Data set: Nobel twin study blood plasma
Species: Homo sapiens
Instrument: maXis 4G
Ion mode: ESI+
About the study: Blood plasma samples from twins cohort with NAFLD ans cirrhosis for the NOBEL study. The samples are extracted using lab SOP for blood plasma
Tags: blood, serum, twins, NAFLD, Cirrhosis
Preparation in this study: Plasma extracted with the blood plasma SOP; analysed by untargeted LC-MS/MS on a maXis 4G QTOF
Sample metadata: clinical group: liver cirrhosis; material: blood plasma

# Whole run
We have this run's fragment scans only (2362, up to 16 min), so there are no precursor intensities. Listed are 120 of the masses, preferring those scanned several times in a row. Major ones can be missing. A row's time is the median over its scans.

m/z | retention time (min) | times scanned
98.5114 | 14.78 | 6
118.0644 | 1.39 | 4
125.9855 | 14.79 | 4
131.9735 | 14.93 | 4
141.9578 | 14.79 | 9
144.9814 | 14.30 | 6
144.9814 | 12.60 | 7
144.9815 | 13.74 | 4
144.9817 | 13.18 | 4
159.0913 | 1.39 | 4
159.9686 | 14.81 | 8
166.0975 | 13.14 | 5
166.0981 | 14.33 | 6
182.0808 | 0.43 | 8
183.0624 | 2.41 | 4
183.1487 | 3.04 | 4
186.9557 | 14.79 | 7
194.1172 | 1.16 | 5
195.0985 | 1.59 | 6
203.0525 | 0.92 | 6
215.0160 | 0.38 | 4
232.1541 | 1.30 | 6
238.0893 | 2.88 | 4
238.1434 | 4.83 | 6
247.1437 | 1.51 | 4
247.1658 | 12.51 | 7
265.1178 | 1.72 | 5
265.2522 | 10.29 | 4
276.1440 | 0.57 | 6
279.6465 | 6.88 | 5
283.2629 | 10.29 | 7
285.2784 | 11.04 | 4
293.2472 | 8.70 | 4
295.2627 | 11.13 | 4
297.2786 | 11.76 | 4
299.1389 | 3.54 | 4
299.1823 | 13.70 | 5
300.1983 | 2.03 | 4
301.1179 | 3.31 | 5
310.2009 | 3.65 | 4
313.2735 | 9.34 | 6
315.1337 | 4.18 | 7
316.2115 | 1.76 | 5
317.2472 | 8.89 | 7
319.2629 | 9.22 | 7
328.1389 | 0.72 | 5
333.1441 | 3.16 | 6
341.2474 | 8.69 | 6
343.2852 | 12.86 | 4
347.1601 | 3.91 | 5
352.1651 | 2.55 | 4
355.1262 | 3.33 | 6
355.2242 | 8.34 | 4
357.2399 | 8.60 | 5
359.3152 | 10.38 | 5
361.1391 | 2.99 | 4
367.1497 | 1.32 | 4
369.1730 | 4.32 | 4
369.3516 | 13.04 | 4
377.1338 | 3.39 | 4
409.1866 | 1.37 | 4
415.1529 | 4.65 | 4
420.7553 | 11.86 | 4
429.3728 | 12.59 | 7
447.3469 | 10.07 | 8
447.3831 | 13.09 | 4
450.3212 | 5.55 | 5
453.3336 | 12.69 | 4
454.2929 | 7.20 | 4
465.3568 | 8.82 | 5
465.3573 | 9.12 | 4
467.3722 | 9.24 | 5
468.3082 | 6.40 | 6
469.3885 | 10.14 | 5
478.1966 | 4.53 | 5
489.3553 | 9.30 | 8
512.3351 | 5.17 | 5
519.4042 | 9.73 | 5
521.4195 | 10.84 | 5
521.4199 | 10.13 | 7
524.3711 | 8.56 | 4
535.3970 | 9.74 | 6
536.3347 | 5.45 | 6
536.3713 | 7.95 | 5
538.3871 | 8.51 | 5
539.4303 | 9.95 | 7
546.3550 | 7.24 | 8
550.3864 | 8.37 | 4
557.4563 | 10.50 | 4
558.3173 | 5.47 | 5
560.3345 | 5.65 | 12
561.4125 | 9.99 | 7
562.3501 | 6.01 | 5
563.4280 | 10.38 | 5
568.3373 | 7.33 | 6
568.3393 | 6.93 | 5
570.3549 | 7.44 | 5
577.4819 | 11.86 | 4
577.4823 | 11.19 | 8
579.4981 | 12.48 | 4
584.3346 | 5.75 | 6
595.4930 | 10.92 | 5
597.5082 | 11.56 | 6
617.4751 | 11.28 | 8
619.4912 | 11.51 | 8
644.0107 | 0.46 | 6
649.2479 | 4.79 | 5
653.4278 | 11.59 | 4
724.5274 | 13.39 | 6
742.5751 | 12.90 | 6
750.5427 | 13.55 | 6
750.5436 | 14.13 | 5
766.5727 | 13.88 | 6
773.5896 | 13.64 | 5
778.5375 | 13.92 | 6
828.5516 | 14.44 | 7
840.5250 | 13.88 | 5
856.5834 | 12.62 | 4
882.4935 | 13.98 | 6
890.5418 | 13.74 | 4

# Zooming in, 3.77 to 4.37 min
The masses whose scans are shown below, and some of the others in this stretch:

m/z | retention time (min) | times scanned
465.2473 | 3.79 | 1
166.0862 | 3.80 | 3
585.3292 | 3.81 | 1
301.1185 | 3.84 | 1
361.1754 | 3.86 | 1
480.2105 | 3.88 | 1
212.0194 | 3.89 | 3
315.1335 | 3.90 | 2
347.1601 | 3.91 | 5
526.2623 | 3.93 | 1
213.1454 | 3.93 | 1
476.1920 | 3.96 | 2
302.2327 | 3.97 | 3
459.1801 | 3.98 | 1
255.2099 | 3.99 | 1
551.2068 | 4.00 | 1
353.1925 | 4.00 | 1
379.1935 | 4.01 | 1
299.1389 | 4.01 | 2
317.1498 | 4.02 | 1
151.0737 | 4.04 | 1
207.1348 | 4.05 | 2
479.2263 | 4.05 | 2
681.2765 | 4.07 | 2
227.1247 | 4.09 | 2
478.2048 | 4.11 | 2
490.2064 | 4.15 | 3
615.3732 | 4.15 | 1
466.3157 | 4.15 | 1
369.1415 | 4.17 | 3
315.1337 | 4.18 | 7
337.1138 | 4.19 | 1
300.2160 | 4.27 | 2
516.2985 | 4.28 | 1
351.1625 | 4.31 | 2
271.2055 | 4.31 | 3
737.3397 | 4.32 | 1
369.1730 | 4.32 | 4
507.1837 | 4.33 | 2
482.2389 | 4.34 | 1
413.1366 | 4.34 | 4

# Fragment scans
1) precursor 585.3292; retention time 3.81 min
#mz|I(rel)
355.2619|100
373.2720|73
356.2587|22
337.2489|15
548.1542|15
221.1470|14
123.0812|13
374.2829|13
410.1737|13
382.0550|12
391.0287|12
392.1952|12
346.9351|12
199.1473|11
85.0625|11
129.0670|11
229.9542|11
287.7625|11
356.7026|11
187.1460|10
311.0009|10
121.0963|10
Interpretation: Small ions: 121.0963 C4H13N2O2+. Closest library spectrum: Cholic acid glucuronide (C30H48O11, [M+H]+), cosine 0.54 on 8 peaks; too weak to name it.

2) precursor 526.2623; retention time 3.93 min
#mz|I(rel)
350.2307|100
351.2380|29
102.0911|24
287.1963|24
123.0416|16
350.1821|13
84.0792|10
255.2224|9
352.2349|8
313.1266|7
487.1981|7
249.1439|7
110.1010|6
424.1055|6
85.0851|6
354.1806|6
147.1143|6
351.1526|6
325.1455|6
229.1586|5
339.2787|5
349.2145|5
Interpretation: Best ion formula, uncertain: C26H40NO10+. This scan alone may not settle the call. Estimated probability 0.77.
Peak formulas, by exact mass:
- 351.2380 = C20H33NO4+•
- 350.2307 = C20H32NO4+
- 349.2145 = C24H29O2+
- 313.1266 = C15H21O7+
- 229.1586 = C16H21O+
- 102.0911 = C5H12NO+

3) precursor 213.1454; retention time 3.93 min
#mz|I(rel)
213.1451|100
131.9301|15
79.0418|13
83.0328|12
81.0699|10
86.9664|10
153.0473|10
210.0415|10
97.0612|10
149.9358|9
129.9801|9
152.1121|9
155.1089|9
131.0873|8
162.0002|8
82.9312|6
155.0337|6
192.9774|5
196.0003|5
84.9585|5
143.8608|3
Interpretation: Unassigned.

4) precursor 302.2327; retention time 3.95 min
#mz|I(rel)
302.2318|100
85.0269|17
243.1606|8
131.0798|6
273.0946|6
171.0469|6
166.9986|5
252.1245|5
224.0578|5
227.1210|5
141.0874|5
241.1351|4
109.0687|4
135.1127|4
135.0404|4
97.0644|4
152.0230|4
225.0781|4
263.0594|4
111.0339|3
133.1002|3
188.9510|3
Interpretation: The ion is C16H32NO4+. This scan alone may not settle the call.

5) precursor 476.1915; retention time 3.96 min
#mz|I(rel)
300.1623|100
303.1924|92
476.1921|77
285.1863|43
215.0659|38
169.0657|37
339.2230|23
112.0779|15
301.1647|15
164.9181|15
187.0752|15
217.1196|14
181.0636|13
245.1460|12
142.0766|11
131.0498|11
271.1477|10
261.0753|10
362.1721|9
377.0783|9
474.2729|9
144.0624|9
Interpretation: Best ion formula, uncertain: C24H30NO9+. This scan alone may not settle the call.

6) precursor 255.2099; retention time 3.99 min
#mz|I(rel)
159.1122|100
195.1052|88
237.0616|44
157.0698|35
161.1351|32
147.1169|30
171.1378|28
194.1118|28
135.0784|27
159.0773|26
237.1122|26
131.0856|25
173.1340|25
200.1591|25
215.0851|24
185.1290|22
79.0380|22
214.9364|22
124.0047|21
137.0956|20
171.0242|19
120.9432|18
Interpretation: Small ions: 147.1169 C11H15+, 131.0856 C10H11+.

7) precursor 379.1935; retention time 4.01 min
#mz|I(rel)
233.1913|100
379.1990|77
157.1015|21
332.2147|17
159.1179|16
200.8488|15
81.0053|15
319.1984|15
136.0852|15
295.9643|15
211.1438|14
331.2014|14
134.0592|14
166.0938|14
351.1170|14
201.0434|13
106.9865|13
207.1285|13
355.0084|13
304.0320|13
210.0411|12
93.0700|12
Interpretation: Small ions: 93.0700 C7H9+.

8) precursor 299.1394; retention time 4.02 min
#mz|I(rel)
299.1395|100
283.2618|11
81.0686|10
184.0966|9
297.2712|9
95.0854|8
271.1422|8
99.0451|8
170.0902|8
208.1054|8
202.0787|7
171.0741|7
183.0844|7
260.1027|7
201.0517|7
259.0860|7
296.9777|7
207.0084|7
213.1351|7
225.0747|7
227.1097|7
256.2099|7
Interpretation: Best ion formula, uncertain: C17H19N2O3+. This scan alone may not settle the call.

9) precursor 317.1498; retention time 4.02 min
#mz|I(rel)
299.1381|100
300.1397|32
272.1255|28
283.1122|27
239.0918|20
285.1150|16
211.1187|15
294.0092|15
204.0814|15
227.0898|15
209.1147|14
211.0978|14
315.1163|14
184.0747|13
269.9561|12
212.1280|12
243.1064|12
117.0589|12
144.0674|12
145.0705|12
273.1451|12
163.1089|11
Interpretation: Best ion formula, uncertain: C17H21N2O4+.

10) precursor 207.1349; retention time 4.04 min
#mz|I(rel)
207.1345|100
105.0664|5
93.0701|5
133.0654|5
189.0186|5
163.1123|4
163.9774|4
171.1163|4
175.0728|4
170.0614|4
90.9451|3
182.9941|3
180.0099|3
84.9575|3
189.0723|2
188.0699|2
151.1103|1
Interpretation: Best ion formula, uncertain: C11H20NaO2+. This ion alone may not settle the call.

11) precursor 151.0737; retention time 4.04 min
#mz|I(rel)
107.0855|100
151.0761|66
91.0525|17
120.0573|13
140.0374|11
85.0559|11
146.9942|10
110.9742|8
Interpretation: Mass differences fit C2H4O2 to 91.0525. Small ions: 107.0855 C8H11+.

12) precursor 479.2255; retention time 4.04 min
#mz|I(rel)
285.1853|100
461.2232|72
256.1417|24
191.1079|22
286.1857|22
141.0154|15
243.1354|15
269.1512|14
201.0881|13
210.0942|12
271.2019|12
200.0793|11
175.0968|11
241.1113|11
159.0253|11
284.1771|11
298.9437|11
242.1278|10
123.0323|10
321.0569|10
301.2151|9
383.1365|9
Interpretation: Best ion formula, uncertain: C25H35O9+. This scan alone may not settle the call. Some main peaks are unassigned, so the spectrum may be mixed.

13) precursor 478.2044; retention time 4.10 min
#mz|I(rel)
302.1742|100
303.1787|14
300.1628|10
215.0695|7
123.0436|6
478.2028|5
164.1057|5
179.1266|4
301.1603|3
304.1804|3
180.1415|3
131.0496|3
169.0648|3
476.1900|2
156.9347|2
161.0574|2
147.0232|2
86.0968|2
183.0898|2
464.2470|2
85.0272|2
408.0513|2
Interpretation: Best ion formula, uncertain: C24H32NO9+. Estimated probability 0.79.
Peak formulas, by exact mass:
- 478.2028 = C24H32NO9+ (precursor)
- 302.1742 = C18H24NO3+
- 215.0695 = C13H11O3+
- 164.1057 = C10H14NO+
- 123.0436 = C7H7O2+

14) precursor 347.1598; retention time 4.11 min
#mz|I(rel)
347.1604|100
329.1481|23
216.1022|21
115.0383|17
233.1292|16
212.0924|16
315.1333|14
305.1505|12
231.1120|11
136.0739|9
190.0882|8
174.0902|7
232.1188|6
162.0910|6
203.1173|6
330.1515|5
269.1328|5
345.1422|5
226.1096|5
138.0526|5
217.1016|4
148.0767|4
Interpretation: Ion C18H23N2O5+, likely [M+H]+ of C18H22N2O5; structure open. Estimated probability 0.80.
Structure candidates for C18H22N2O5 [M+H]+, most likely first:
- CCOC(=O)C(Cc1c[nH]c2ccccc12)NC(=O)CCC(=O)OC: 0.08
- C=C(C)CN1C(=O)C(C)Oc2cc(NC(=O)CCC(=O)OC)ccc21: 0.05
- other: 0.87
Peak formulas, by exact mass:
- 347.1604 = C18H23N2O5+ (precursor)
- 329.1481 = C18H21N2O4+ loss of H2O
- 315.1333 = C17H19N2O4+ loss of CH4O
- 232.1188 = C13H16N2O2+•
- 231.1120 = C13H15N2O2+
- 226.1096 = C14H14N2O+•
- 203.1173 = C12H15N2O+
- 174.0902 = C11H12NO+
- 162.0910 = C10H12NO+
- 115.0383 = C5H7O3+

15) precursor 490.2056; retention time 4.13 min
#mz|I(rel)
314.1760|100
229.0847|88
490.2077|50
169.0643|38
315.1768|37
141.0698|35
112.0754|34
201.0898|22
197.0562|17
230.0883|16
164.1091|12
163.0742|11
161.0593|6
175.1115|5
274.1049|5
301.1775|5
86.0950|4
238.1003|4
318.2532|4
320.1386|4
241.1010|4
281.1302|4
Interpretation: Ion C25H32NO9+, likely [M+H]+ of C25H31NO9; structure open. Estimated probability 0.83. Class: Organooxygen compounds.
Structure candidates for C25H31NO9 [M+H]+, most likely first:
- COc1cc(C=CC=CC=CC(=O)N2CCCCC2)ccc1OC1OC(C(=O)O)C(O)C(O)C1O (in silico): 0.12
- other: 0.88
Peak formulas, by exact mass:
- 490.2077 = C25H32NO9+ (precursor)
- 301.1775 = C19H25O3+
- 281.1302 = C22H17+
- 241.1010 = C19H13+
- 229.0847 = C14H13O3+
- 201.0898 = C13H13O2+
- 175.1115 = C12H15O+
- 169.0643 = C12H9O+
- 163.0742 = C10H11O2+
- 161.0593 = C10H9O2+
- 141.0698 = C11H9+
- 112.0754 = C6H10NO+

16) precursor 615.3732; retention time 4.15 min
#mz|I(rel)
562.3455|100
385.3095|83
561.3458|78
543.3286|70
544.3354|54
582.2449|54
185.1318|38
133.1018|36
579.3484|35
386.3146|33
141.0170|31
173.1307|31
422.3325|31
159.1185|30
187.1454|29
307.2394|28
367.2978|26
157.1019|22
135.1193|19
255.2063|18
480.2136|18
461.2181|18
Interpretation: The ion is C32H55O11+.

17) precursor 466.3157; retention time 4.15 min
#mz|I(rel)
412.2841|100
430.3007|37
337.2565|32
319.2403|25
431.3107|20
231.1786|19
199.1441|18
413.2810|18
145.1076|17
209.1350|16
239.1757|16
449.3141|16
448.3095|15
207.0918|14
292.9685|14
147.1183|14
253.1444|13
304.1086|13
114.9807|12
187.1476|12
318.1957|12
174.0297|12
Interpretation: [M+H]+ of C26H43NO6; a weak lead is glycocholic acid, CC(CCC(=O)NCC(=O)O)C1CCC2C3C(O)CC4CC(O)CCC4(C)C3CC(O)C12C or something close to it.

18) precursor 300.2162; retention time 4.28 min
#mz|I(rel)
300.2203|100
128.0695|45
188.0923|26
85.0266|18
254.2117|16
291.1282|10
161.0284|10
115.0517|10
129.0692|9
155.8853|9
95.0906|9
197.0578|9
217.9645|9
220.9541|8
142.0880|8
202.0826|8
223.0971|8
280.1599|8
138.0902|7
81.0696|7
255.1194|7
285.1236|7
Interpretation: Small ions: 81.0696 C6H9+.

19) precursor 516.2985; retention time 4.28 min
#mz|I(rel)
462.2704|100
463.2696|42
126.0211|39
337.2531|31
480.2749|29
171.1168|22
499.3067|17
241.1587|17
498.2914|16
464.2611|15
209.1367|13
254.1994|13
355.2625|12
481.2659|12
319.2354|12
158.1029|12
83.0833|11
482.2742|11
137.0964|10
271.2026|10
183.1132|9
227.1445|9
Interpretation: The ion is C26H46NO7S+. Estimated probability 1.00. Class: Steroids and steroid derivatives.
Peak formulas, by exact mass:
- 480.2749 = C26H42NO5S+ loss of 2 H2O
- 463.2696 = C23H43O7S+ loss of C3H3N
- 355.2625 = C24H35O2+
- 337.2531 = C21H37OS+
- 241.1587 = C17H21O+
- 227.1445 = C13H23OS+
- 209.1367 = C9H21O5+
- 171.1168 = C13H15+
- 137.0964 = C9H13O+
- 126.0211 = C2H8NO3S+

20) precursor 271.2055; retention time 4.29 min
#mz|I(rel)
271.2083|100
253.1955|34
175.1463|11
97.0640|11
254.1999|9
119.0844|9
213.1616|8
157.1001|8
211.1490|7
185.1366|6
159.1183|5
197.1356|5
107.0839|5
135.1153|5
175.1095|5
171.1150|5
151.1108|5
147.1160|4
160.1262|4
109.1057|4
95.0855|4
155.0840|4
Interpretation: Small ions: 157.1001 C12H13+, 147.1160 C11H15+, 119.0844 C9H11+, 95.0855 C7H11+.

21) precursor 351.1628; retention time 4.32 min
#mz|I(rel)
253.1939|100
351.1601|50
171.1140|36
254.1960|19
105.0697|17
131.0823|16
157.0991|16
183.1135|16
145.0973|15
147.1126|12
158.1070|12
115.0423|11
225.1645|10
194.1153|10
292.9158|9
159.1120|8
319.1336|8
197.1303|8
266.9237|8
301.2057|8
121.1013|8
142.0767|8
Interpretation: The ion is C19H27O4S+.

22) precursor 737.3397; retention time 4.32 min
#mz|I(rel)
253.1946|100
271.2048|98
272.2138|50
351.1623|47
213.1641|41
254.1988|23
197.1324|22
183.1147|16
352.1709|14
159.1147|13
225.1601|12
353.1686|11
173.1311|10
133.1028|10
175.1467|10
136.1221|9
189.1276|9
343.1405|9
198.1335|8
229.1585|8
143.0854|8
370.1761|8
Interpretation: The ion is C38H57O10S2+. Estimated probability 0.96. Class: Steroids and steroid derivatives.
Peak formulas, by exact mass:
- 343.1405 = C13H27O8S+
- 271.2048 = C19H27O+
- 253.1946 = C19H25+
- 229.1585 = C16H21O+
- 197.1324 = C15H17+
- 175.1467 = C13H19+
- 173.1311 = C13H17+
- 143.0854 = C11H11+

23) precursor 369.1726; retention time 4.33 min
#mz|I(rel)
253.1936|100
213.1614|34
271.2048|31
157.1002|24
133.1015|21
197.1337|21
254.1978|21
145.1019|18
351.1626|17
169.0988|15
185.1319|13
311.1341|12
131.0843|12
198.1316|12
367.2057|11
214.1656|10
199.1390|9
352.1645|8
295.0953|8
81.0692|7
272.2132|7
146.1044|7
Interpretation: The ion is C19H29O5S+. This scan alone may not settle the call. Some main peaks are unassigned, so the spectrum may be mixed.

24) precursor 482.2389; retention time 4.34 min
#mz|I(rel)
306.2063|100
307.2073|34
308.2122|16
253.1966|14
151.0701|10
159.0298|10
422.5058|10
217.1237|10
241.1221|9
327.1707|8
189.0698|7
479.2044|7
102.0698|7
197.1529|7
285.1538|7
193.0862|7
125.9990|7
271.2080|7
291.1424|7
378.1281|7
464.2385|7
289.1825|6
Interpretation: Mass differences fit C6H8O6 to 306.2063.

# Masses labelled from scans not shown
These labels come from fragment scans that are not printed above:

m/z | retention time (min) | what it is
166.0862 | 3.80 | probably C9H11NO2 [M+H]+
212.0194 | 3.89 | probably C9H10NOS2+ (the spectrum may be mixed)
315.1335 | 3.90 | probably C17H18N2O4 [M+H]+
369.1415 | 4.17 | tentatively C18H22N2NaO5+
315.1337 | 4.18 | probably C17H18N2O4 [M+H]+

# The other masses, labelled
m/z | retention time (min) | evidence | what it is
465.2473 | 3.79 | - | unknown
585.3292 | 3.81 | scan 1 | unknown
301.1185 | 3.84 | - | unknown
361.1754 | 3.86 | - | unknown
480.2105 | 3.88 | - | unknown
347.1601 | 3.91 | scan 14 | probably C18H22N2O5 [M+H]+
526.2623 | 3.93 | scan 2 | tentatively C26H40NO10+
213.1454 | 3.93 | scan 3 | unknown
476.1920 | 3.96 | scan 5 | tentatively C24H30NO9+
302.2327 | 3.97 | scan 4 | probably C16H32NO4+
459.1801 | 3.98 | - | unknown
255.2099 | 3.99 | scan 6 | unknown
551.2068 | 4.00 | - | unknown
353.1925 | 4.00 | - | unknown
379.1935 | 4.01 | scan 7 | unknown
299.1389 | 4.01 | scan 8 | tentatively C17H19N2O3+
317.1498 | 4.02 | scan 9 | tentatively C17H21N2O4+
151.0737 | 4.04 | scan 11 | unknown
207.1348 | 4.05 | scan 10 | tentatively C11H20NaO2+
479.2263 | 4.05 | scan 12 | tentatively C25H35O9+ (the spectrum may be mixed)
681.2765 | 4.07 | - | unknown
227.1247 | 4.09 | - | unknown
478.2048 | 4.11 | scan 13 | tentatively C24H32NO9+
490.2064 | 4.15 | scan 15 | probably C25H31NO9 [M+H]+
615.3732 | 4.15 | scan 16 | probably C32H55O11+
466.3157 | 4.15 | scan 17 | tentatively glycocholic acid or an isomer, C26H43NO6 [M+H]+
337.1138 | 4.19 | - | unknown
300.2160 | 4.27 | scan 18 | unknown
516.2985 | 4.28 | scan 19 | C26H46NO7S+
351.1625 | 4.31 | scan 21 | probably C19H27O4S+
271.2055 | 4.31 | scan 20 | unknown
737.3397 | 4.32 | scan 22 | C38H57O10S2+
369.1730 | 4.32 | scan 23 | probably C19H29O5S+ (the spectrum may be mixed)
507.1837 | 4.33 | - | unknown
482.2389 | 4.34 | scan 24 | unknown
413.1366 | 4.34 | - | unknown